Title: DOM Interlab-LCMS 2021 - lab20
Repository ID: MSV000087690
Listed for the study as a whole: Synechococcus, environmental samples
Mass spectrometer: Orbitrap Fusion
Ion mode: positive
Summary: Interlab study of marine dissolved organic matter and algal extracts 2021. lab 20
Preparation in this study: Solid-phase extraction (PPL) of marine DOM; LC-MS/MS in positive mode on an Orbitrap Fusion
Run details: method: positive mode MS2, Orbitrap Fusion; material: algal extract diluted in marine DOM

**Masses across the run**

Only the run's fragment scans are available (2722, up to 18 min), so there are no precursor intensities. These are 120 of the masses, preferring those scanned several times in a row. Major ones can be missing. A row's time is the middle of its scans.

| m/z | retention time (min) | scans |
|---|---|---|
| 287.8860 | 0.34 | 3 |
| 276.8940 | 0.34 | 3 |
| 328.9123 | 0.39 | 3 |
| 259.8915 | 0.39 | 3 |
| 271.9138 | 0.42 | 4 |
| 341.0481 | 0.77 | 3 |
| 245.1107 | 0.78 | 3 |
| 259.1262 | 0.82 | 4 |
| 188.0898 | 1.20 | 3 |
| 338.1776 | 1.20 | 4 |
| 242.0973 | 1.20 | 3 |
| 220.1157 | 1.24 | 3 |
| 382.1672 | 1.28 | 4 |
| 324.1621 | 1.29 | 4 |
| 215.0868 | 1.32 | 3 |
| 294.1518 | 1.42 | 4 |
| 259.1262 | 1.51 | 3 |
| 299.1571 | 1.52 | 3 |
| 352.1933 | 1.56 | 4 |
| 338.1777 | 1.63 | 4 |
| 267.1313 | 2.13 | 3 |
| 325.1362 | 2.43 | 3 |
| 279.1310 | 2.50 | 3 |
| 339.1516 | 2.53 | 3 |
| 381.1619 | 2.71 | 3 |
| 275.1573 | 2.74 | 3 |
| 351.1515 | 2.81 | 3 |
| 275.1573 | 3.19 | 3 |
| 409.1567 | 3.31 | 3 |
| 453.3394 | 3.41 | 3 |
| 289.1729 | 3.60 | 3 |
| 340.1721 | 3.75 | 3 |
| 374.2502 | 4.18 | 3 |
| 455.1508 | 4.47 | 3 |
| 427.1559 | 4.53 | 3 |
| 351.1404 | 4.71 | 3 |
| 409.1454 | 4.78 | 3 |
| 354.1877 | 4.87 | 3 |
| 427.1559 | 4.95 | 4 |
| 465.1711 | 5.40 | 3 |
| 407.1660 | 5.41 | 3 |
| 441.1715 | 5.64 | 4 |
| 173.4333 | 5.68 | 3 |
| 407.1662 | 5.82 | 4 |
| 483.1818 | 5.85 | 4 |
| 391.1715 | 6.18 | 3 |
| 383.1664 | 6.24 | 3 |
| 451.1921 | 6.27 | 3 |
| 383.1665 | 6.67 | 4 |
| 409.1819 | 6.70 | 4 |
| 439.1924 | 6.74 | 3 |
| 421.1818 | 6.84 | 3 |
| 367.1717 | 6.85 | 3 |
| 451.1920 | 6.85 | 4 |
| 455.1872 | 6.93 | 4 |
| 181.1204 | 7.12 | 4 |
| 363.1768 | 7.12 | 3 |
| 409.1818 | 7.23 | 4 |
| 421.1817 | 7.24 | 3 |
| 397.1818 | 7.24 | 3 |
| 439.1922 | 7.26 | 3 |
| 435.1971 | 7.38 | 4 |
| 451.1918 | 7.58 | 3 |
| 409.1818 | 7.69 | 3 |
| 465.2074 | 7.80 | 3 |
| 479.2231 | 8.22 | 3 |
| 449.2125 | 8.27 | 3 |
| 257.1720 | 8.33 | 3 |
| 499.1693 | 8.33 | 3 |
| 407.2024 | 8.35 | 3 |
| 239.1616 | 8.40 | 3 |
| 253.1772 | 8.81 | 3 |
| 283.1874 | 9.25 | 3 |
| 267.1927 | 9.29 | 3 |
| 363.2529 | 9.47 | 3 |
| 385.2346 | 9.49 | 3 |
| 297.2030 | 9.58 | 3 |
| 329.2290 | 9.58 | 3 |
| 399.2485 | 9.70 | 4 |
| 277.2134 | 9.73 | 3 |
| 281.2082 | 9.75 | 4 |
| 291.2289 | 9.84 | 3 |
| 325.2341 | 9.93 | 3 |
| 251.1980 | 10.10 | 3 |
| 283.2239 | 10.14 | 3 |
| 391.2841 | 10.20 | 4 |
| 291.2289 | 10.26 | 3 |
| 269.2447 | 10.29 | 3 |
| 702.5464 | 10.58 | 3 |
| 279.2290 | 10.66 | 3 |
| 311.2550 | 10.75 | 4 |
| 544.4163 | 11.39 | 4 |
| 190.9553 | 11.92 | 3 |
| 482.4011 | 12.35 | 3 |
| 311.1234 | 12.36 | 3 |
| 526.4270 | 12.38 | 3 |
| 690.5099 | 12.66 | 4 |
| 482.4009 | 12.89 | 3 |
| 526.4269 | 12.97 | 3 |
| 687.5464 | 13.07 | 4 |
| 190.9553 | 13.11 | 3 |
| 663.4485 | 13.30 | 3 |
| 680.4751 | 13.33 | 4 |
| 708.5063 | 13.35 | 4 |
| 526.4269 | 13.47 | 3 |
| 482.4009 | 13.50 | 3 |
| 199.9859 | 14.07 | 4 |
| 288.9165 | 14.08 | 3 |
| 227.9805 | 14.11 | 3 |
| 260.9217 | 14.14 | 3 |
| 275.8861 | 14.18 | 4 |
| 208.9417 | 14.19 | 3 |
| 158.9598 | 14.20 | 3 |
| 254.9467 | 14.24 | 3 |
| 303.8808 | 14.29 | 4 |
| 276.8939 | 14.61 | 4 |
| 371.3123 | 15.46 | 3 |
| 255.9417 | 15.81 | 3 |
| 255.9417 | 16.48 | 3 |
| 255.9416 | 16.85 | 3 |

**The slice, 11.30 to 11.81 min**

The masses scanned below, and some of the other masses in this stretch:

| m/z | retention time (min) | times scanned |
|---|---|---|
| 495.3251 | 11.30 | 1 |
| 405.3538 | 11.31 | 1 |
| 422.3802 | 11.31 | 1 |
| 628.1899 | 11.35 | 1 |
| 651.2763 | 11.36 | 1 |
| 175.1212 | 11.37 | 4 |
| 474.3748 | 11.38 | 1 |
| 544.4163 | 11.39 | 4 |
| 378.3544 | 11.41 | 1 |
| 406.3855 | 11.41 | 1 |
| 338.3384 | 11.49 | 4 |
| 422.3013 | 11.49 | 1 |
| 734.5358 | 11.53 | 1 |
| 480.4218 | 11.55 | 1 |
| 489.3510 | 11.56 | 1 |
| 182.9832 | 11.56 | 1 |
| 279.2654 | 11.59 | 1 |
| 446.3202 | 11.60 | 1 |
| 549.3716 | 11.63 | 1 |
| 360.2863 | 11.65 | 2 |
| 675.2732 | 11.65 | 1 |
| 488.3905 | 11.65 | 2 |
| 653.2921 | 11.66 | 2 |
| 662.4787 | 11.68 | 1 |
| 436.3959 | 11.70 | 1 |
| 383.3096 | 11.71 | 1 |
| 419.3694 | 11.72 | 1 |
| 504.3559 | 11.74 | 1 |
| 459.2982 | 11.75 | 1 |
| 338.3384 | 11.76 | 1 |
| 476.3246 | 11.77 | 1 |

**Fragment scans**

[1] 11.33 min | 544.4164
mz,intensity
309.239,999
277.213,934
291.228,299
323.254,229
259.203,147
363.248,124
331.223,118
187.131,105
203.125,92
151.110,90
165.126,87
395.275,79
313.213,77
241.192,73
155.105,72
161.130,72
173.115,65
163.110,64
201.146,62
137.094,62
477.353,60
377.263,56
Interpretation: C30H58NO7+; most likely C30H54O7 as [M+NH4]+. No structure assigned. Confidence 0.87.
Fragment ions: 137.094 C9H13O+; 151.110 C10H15O+; 155.105 C9H15O2+; 161.130 C12H17+; 163.110 C11H15O+; 165.126 C11H17O+; 173.115 C9H17O3+; 187.131 C10H19O3+; 201.146 C11H21O3+; 203.125 C10H19O4+; 241.192 C18H25+; 259.203 C18H27O+; 277.213 C18H29O2+; 291.228 C19H31O2+; 309.239 C19H33O3+; 323.254 C20H35O3+; 477.353 C29H49O5+

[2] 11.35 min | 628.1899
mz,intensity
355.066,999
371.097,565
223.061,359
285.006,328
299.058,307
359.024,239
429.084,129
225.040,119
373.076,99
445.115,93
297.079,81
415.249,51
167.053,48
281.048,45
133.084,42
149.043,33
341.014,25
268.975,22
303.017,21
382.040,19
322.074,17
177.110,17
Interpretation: Likely siloxane background ion. Confidence 0.95.

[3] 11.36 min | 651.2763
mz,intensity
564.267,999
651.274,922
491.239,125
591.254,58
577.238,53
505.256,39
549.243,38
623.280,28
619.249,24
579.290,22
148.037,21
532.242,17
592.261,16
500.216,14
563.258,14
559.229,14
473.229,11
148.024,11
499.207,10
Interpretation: No formula scored well. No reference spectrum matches.

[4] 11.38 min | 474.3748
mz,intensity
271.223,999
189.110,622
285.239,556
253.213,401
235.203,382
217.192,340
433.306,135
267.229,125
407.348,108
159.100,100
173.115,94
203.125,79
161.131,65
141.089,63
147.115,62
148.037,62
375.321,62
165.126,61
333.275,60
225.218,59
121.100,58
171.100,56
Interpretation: C26H52NO6+; most likely C26H48O6 as [M+NH4]+. No structure assigned. Confidence 0.92.
Fragment ions: 121.100 C9H13+; 141.089 C8H13O2+; 147.115 C11H15+; 159.100 C8H15O3+; 161.131 C12H17+; 165.126 C11H17O+; 171.100 C9H15O3+; 173.115 C9H17O3+; 189.110 C9H17O4+; 203.125 C10H19O4+; 217.192 C16H25+; 225.218 C15H29O+; 235.203 C16H27O+; 253.213 C16H29O2+; 267.229 C17H31O2+; 271.223 C16H31O3+; 285.239 C17H33O3+; 375.321 C25H43O2+

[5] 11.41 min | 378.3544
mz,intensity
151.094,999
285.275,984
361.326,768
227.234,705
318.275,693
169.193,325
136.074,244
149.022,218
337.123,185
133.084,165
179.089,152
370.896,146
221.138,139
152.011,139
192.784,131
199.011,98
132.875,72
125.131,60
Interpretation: Neutral losses: NH3 to 361.326. Small ions: 169.193 C12H25+, 151.094 C6H15O4+, 136.074 C8H10NO+, 133.084 C6H13O3+, 125.131 C9H17+. Often a marker: 136.074 (tyrosine immonium), 133.084 (polyethylene glycol unit); isomers are possible. No formula scored well. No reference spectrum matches.

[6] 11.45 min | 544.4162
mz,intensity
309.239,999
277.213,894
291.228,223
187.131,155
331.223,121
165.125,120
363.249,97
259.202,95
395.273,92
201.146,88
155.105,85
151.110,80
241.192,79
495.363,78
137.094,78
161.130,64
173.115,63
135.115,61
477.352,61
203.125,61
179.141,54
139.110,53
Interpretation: C30H58NO7+; most likely C30H54O7 as [M+NH4]+. No structure assigned. Confidence 0.87.
Fragment ions: 135.115 C10H15+; 137.094 C9H13O+; 139.110 C9H15O+; 151.110 C10H15O+; 155.105 C9H15O2+; 161.130 C12H17+; 165.125 C11H17O+; 173.115 C9H17O3+; 179.141 C12H19O+; 187.131 C10H19O3+; 201.146 C11H21O3+; 203.125 C10H19O4+; 241.192 C18H25+; 259.202 C18H27O+; 277.213 C18H29O2+; 291.228 C19H31O2+; 309.239 C19H33O3+; 477.352 C29H49O5+; 495.363 C29H51O6+

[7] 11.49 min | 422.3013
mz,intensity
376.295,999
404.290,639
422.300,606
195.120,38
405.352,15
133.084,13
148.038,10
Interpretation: Ion formula C28H40NO2+; adduct and structure open. Confidence 0.92.
Fragment ions: 376.295 C27H38N+; 404.290 C28H38NO+; 422.300 C28H40NO2+ (precursor)

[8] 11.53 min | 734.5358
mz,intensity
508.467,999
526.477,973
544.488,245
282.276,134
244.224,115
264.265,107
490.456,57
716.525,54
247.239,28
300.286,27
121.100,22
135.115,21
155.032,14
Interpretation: Formula candidates: C39H76NO11+ 0.42. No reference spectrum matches.

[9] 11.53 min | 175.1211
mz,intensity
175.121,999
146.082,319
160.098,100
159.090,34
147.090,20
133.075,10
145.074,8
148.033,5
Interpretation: C11H15N2+; most likely C11H14N2 as [M+H]+. No structure assigned. Confidence 0.91.
Chance of each structure: 6-methyl-2-propyl-1H-benzimidazole, CCCc1nc2ccc(C)cc2[nH]1 as [M+H]+ (0.19); 1-ethyl-2,3-dimethylbenzimidazol-3-ium, CCn1c(C)[n+](C)c2ccccc21 as [M]+ (0.03); not listed (0.78)
Fragment ions: 146.082 C9H10N2+•; 147.090 C9H11N2+; 159.090 C10H11N2+; 160.098 C10H12N2+•; 175.121 C11H15N2+ (precursor)

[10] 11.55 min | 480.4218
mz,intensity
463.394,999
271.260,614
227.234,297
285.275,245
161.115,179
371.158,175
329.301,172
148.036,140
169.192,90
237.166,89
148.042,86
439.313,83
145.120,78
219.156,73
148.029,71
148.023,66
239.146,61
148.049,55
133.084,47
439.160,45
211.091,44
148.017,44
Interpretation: Neutral losses: NH3 to 463.394. Small ions: 161.115 C8H17O3+, 145.120 C8H17O2+. No formula scored well. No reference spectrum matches.

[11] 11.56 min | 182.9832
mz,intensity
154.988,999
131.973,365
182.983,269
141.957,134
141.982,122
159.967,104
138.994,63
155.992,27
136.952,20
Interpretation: Likely inorganic or metal-containing ion. Confidence 0.80.

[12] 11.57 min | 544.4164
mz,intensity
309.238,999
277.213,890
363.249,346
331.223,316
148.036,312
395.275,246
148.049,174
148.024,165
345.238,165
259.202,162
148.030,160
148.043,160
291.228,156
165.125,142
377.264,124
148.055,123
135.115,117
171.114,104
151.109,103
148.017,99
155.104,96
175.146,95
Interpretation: Tentative composition C30H58NO7+. A better scan would help confirm this. Confidence 0.75.
Fragment ions: 135.115 C10H15+; 151.109 C10H15O+; 155.104 C9H15O2+; 165.125 C11H17O+; 171.114 C13H15+; 175.146 C13H19+; 259.202 C18H27O+; 277.213 C18H29O2+; 291.228 C19H31O2+; 309.238 C19H33O3+

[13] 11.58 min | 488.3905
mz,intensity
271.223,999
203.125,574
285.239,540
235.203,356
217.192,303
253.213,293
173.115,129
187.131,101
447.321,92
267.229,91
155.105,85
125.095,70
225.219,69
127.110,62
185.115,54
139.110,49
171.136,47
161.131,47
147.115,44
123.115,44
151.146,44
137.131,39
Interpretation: C27H54NO6+; most likely C27H50O6 as [M+NH4]+. No structure assigned. Confidence 0.88.
Fragment ions: 123.115 C9H15+; 125.095 C8H13O+; 127.110 C8H15O+; 139.110 C9H15O+; 147.115 C11H15+; 151.146 C11H19+; 155.105 C9H15O2+; 161.131 C12H17+; 171.136 C10H19O2+; 173.115 C9H17O3+; 185.115 C10H17O3+; 187.131 C10H19O3+; 203.125 C10H19O4+; 217.192 C16H25+; 225.219 C15H29O+; 235.203 C16H27O+; 253.213 C16H29O2+; 267.229 C17H31O2+; 271.223 C16H31O3+; 285.239 C17H33O3+

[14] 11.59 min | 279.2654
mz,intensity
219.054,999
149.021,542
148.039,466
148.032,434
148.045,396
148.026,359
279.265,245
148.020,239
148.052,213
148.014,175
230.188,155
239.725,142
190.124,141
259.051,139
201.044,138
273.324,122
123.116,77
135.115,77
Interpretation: Ion formula C19H35O+; adduct and structure open. A better scan would help confirm this.

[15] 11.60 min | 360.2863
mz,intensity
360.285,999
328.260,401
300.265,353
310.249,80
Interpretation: Ion formula C23H38NO2+; adduct and structure open. Confidence 0.99.
Fragment ions: 300.265 C21H34N+; 310.249 C22H32N+; 328.260 C22H34NO+; 360.285 C23H38NO2+ (precursor)

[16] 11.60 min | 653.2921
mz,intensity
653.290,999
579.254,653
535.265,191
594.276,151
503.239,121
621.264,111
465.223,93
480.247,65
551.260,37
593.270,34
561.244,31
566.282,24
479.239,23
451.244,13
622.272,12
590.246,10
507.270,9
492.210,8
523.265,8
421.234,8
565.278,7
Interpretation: C37H41N4O7+; most likely C37H40N4O7 as [M+H]+. No structure assigned. Confidence 0.96. Likely class: Tetrapyrroles and derivatives.
Chance of each structure for C37H40N4O7 [M+H]+: C=Cc1c(C)c2cc3nc(c4c5nc(cc6[nH]c(cc1[nH]2)c(C)c6CC)C(C)=C5C(=O)OC4(OC)C(=O)OC)C(CCC(=O)OC)C3C (0.30); C=Cc1c2[nH]c(c1C)C=C1N=C(C(=C(O)C(=O)OC)C3=NC(=CC4=NC(=C2)C(C)=C4CC)C(C)=C3C(=O)OC)C(CCC(=O)OC)C1C (0.24); CCC1=C(C=O)c2cc3[nH]c(cc4nc(c5c6[nH]c(cc1n2)c(C)c6C(=O)C5(OC)C(=O)OC)C(CCC(=O)OC)C4C)c(C)c3CC (in silico) (0.03); not listed (0.43)
Fragment ions: 465.223 C29H29N4O2+; 480.247 C32H34NO3+; 503.239 C32H31N4O2+; 535.265 C33H35N4O3+; 561.244 C34H33N4O4+; 579.254 C34H35N4O5+; 593.270 C35H37N4O5+; 621.264 C36H37N4O6+; 653.290 C37H41N4O7+ (precursor)

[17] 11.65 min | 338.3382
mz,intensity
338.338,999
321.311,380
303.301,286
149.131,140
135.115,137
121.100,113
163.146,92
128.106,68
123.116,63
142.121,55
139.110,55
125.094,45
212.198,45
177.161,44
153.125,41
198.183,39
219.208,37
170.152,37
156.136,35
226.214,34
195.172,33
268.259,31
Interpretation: Tentatively the lipid FA 22:1 amide (C22H43NO, [M+H]+). Confidence 0.54.
Fragment ions: 121.100 C9H13+; 123.116 C9H15+; 125.094 C8H13O+; 128.106 C7H14NO+; 135.115 C10H15+; 139.110 C9H15O+; 142.121 C8H16NO+; 149.131 C11H17+; 153.125 C10H17O+; 156.136 C9H18NO+; 163.146 C12H19+; 170.152 C10H20NO+; 177.161 C13H21+; 195.172 C13H23O+; 198.183 C12H24NO+; 212.198 C13H26NO+; 226.214 C14H28NO+; 268.259 C17H34NO+; 303.301 C22H39+; 321.311 C22H41O+; 338.338 C22H44NO+ (precursor)

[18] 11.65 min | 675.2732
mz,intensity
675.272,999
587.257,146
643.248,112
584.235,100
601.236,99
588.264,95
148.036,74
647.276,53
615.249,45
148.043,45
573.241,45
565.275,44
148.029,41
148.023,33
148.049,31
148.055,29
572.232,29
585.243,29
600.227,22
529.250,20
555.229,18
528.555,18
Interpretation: Elutes with scan 16, and the two masses fit one molecule, C37H40N4O7, as [M+H]+ there and [M+Na]+ here. That would make the ion C37H40N4NaO7+.
Chance of each structure for C37H40N4O7 [M+Na]+: C=Cc1c(C)c2cc3nc(c4c5nc(cc6[nH]c(cc1[nH]2)c(C)c6CC)C(C)=C5C(=O)OC4(OC)C(=O)OC)C(CCC(=O)OC)C3C (0.15); C=Cc1c(C)c2cc3nc(c(C(=O)C(=O)OC)c4nc(cc5[nH]c(cc1[nH]2)c(C)c5CC)C(C)=C4C(=O)OC)C(CCC(=O)OC)C3C (in silico) (0.04); not listed (0.81)
Fragment ions: 148.023 C4H6NO5+; 148.036 C6H7NNaO2+; 148.049 C7H6N3O+; 565.275 C34H37N4O4+; 584.235 C36H35NNaO5+; 585.243 C36H33N4O4+; 615.249 C35H36N4NaO5+; 647.276 C36H40N4NaO6+; 675.272 C37H40N4NaO7+ (precursor)

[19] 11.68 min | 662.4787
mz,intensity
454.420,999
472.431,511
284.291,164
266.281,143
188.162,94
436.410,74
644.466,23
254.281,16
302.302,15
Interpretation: Tentative composition C35H68NO10+. Confidence 0.64.
Fragment ions: 188.162 C10H22NO2+; 266.281 C18H36N+; 284.291 C18H38NO+; 436.410 C28H54NO2+; 454.420 C28H56NO3+; 472.431 C28H58NO4+

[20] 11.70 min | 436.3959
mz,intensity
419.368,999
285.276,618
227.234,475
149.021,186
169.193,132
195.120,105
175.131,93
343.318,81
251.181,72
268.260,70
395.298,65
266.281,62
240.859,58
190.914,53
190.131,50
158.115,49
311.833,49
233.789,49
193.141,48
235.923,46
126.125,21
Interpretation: Neutral losses: NH3 to 419.368. Small ions: 169.193 C12H25+. No formula scored well. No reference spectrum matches.

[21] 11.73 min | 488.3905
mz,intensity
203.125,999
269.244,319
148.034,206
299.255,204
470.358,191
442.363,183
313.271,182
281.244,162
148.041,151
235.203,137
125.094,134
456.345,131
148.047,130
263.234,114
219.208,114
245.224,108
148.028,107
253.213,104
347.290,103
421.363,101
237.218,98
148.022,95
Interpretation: C27H54NO6+; most likely C27H50O6 as [M+NH4]+. No structure assigned. A better scan would help confirm this. Confidence 0.83.
Fragment ions: 125.094 C8H13O+; 203.125 C10H19O4+; 219.208 C16H27+; 235.203 C16H27O+; 237.218 C16H29O+; 245.224 C18H29+; 253.213 C16H29O2+; 263.234 C18H31O+; 269.244 C17H33O2+; 281.244 C18H33O2+; 299.255 C18H35O3+; 313.271 C19H37O3+

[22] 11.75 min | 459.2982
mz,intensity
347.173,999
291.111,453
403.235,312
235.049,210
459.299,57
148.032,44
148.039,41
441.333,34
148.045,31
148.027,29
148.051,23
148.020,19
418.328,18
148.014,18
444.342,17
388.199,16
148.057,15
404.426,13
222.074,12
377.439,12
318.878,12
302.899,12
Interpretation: C28H44O3P+; most likely C28H43O3P as [M+H]+. No structure assigned. Confidence 0.87. Likely class: Benzene and substituted derivatives.
Chance of each structure for C28H43O3P [M+H]+: bis(2,4-ditert-butylphenyl) hydrogen phosphite, CC(C)(C)c1ccc(OP(O)Oc2ccc(C(C)(C)C)cc2C(C)(C)C)c(C(C)(C)C)c1 (0.49); bis(3,5-ditert-butylphenyl) hydrogen phosphite, CC(C)(C)c1cc(OP(O)Oc2cc(C(C)(C)C)cc(C(C)(C)C)c2)cc(C(C)(C)C)c1 (0.03); bis(3,4-ditert-butylphenyl) hydrogen phosphite, CC(C)(C)c1ccc(OP(O)Oc2ccc(C(C)(C)C)c(C(C)(C)C)c2)cc1C(C)(C)C (0.03); not listed (0.45)
Fragment ions: 235.049 C12H12O3P+; 291.111 C16H20O3P+; 347.173 C20H28O3P+; 403.235 C24H36O3P+; 459.299 C28H44O3P+ (precursor)

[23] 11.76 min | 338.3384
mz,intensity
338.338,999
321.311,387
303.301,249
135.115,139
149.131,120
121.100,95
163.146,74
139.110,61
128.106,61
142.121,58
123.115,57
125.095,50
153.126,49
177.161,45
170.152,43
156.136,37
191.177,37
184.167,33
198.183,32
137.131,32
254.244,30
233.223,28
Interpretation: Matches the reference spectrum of FA 22:1 amide: C22H43NO, ion [M+H]+. Class: fatty acid amide.
Fragment ions: 121.100 C9H13+; 123.115 C9H15+; 128.106 C7H14NO+; 135.115 C10H15+; 137.131 C10H17+; 139.110 C9H15O+; 142.121 C8H16NO+; 149.131 C11H17+; 153.126 C10H17O+; 156.136 C9H18NO+; 163.146 C12H19+; 170.152 C10H20NO+; 177.161 C13H21+; 184.167 C11H22NO+; 198.183 C12H24NO+; 254.244 C16H32NO+; 303.301 C22H39+; 321.311 C22H41O+; 338.338 C22H44NO+ (precursor)

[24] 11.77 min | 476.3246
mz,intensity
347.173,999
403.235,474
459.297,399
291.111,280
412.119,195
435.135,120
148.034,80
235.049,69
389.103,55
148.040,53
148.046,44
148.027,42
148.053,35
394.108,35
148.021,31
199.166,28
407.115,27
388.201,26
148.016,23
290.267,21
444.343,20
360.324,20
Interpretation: Appears at about the same time as scan 22, and the two masses fit one molecule, C28H43O3P, as [M+H]+ there and [M+NH4]+ here. That would make the ion C28H47NO3P+.
Chance of each structure for C28H43O3P [M+NH4]+: bis(2,4-ditert-butylphenyl) hydrogen phosphite, CC(C)(C)c1ccc(OP(O)Oc2ccc(C(C)(C)C)cc2C(C)(C)C)c(C(C)(C)C)c1 (0.44); not listed (0.56)
Fragment ions: 235.049 C12H12O3P+; 291.111 C16H20O3P+; 347.173 C20H28O3P+; 403.235 C24H36O3P+; 459.297 C28H44O3P+

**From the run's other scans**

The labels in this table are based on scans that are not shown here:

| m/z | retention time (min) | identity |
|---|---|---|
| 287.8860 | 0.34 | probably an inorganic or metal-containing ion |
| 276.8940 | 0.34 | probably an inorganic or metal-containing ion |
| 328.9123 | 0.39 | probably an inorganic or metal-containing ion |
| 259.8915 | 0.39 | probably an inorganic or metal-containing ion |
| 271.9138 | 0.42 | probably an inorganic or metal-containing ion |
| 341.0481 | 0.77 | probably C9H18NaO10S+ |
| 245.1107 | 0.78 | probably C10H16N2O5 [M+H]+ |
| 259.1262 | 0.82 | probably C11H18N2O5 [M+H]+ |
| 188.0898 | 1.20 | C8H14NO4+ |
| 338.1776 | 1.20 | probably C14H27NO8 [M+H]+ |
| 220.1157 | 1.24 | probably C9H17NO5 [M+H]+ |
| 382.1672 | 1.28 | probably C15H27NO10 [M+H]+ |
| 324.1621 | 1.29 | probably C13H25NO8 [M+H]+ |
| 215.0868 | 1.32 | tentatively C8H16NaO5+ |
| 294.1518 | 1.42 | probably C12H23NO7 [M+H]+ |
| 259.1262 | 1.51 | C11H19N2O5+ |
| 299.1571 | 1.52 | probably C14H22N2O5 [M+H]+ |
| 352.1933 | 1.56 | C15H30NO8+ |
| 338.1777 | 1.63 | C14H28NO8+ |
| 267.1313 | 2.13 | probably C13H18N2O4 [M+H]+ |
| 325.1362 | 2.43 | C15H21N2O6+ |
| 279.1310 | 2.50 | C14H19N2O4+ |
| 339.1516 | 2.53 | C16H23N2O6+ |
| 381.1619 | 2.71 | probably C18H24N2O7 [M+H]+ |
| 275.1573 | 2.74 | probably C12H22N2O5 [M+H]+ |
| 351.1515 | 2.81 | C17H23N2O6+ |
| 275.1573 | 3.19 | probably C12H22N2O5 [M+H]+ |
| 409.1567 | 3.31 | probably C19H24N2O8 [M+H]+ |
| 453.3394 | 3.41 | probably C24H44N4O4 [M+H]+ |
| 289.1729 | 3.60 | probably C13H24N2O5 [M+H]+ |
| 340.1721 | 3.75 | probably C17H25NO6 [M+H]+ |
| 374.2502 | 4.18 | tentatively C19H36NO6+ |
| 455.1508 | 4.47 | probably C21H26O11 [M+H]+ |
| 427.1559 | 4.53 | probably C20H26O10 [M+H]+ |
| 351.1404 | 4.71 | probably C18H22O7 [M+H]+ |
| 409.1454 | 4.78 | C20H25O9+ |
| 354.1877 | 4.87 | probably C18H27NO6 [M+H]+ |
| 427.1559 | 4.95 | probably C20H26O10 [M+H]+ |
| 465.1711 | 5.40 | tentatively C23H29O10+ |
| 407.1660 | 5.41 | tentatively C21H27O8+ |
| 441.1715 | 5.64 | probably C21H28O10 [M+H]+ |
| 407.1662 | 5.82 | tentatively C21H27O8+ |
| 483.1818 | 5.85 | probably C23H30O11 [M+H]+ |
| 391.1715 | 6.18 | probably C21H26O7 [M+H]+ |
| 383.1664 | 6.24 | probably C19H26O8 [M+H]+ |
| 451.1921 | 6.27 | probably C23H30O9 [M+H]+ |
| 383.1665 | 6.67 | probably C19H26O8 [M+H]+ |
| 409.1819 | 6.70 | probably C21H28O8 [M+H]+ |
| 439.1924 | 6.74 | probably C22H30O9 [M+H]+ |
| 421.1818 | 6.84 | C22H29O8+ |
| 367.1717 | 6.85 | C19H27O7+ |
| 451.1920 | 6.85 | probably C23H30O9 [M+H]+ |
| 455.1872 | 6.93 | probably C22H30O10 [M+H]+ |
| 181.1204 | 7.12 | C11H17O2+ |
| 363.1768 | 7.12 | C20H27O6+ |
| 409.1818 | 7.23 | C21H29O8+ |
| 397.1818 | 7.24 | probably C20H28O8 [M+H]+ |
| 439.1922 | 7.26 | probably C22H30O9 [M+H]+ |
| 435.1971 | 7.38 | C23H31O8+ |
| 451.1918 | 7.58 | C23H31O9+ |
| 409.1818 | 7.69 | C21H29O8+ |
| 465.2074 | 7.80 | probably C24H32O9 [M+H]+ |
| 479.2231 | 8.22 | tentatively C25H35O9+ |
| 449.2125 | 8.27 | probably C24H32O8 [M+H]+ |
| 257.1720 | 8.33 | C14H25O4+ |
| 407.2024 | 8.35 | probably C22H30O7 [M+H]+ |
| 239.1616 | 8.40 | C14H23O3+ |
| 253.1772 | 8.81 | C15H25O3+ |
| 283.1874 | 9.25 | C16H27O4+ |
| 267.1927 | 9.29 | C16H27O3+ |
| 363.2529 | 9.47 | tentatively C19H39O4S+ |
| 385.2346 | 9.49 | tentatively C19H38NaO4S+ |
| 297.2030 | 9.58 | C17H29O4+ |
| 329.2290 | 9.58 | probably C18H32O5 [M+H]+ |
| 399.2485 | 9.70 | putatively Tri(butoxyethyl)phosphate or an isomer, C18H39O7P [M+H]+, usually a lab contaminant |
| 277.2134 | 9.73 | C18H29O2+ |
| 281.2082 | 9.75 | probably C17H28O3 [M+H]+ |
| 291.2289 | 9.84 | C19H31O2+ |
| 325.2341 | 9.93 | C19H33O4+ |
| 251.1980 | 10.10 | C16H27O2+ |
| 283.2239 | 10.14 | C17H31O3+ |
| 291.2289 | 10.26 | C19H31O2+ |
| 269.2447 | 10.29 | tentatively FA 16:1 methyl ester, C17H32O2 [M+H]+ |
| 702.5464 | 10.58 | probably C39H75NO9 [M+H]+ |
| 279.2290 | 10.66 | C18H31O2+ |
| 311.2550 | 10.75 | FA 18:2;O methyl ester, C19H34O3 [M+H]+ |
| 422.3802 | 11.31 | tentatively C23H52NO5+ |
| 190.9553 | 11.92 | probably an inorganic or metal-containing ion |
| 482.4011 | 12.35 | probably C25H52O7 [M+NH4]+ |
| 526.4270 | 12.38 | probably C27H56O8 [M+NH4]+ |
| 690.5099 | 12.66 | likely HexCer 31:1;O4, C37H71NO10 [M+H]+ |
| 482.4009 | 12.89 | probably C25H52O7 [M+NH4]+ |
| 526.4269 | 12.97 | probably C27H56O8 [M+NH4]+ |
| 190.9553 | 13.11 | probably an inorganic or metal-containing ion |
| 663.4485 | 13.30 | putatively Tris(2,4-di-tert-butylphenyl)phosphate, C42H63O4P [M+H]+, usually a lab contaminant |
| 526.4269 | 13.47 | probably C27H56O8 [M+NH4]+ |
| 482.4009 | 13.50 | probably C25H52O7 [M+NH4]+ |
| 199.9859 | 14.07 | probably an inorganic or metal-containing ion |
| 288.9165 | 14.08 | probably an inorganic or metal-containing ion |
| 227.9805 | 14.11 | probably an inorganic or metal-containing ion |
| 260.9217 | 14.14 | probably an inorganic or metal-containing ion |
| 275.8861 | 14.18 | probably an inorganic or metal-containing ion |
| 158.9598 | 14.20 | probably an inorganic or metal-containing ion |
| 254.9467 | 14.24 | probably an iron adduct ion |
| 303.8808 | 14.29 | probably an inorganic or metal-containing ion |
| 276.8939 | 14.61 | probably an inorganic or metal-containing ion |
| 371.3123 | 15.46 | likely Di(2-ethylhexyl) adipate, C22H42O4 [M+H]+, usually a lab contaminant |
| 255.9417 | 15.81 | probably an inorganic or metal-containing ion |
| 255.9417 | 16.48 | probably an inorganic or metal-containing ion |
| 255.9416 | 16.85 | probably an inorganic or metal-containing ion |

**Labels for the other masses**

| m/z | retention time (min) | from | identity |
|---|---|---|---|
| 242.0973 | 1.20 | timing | probably [M+Na]+ of the molecule that gives 220.1157 (C9H17NO5) |
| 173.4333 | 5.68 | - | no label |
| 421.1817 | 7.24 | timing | probably [M+H-H2O]+ of the molecule that gives 439.1922 (C22H30O9) |
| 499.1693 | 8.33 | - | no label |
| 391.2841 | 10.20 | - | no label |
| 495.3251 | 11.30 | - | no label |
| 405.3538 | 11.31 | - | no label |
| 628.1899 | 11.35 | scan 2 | probably a siloxane background ion |
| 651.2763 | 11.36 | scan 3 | no label |
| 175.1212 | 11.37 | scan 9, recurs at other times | probably C11H14N2 [M+H]+ (perhaps background, or a peak's tail) |
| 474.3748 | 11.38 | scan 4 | probably C26H48O6 [M+NH4]+ |
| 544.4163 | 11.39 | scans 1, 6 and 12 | probably C30H54O7 [M+NH4]+ |
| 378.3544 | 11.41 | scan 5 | no label |
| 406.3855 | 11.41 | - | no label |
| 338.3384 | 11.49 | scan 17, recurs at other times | tentatively FA 22:1 amide, C22H43NO [M+H]+, usually a lab contaminant (perhaps background, or a peak's tail) |
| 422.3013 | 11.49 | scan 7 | C28H40NO2+ |
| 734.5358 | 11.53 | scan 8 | no label |
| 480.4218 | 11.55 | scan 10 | no label |
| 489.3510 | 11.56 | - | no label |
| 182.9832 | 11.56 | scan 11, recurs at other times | probably an inorganic or metal-containing ion (perhaps background, or a peak's tail) |
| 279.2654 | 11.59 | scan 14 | probably C19H35O+ |
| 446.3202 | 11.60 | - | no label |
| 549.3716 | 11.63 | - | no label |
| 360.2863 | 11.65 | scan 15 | C23H38NO2+ |
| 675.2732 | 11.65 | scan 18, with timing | probably [M+Na]+ of the molecule that gives 653.2921 (C37H40N4O7) |
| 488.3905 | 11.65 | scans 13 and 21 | probably C27H50O6 [M+NH4]+ |
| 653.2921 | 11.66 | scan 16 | probably C37H40N4O7 [M+H]+ |
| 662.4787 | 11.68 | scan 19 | tentatively C35H68NO10+ |
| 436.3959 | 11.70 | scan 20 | no label |
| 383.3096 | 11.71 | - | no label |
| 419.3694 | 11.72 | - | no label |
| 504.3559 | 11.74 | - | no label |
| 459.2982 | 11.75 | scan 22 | probably C28H43O3P [M+H]+ |
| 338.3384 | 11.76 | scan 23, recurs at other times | putatively FA 22:1 amide, C22H43NO [M+H]+, usually a lab contaminant (perhaps background, or a peak's tail) |
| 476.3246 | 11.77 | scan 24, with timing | probably [M+NH4]+ of the molecule that gives 459.2982 (C28H43O3P) |
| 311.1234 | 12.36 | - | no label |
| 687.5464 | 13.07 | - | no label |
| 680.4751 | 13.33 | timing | probably [M+NH4]+ of the molecule that gives 663.4485 (putatively Tris(2,4-di-tert-butylphenyl)phosphate), usually a lab contaminant |
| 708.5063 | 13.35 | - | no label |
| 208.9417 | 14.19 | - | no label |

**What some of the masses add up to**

- At 1.24 min, 2 masses probably come from one molecule, C9H17NO5: 220.1157 [M+H]+ and 242.0973 [M+Na]+.
- At 7.26 min, 2 masses probably come from one molecule, C22H30O9: 439.1922 [M+H]+ and 421.1817 [M+H-H2O]+.
- At 11.66 min, 2 masses probably come from one molecule, C37H40N4O7: 653.2921 [M+H]+ and 675.2732 [M+Na]+.
- At 11.75 min, 2 masses probably come from one molecule, C28H43O3P: 459.2982 [M+H]+ and 476.3246 [M+NH4]+.
- At 13.30 min, 2 masses probably come from one molecule, putatively Tris(2,4-di-tert-butylphenyl)phosphate (C42H63O4P), usually a lab contaminant: 663.4485 [M+H]+ and 680.4751 [M+NH4]+.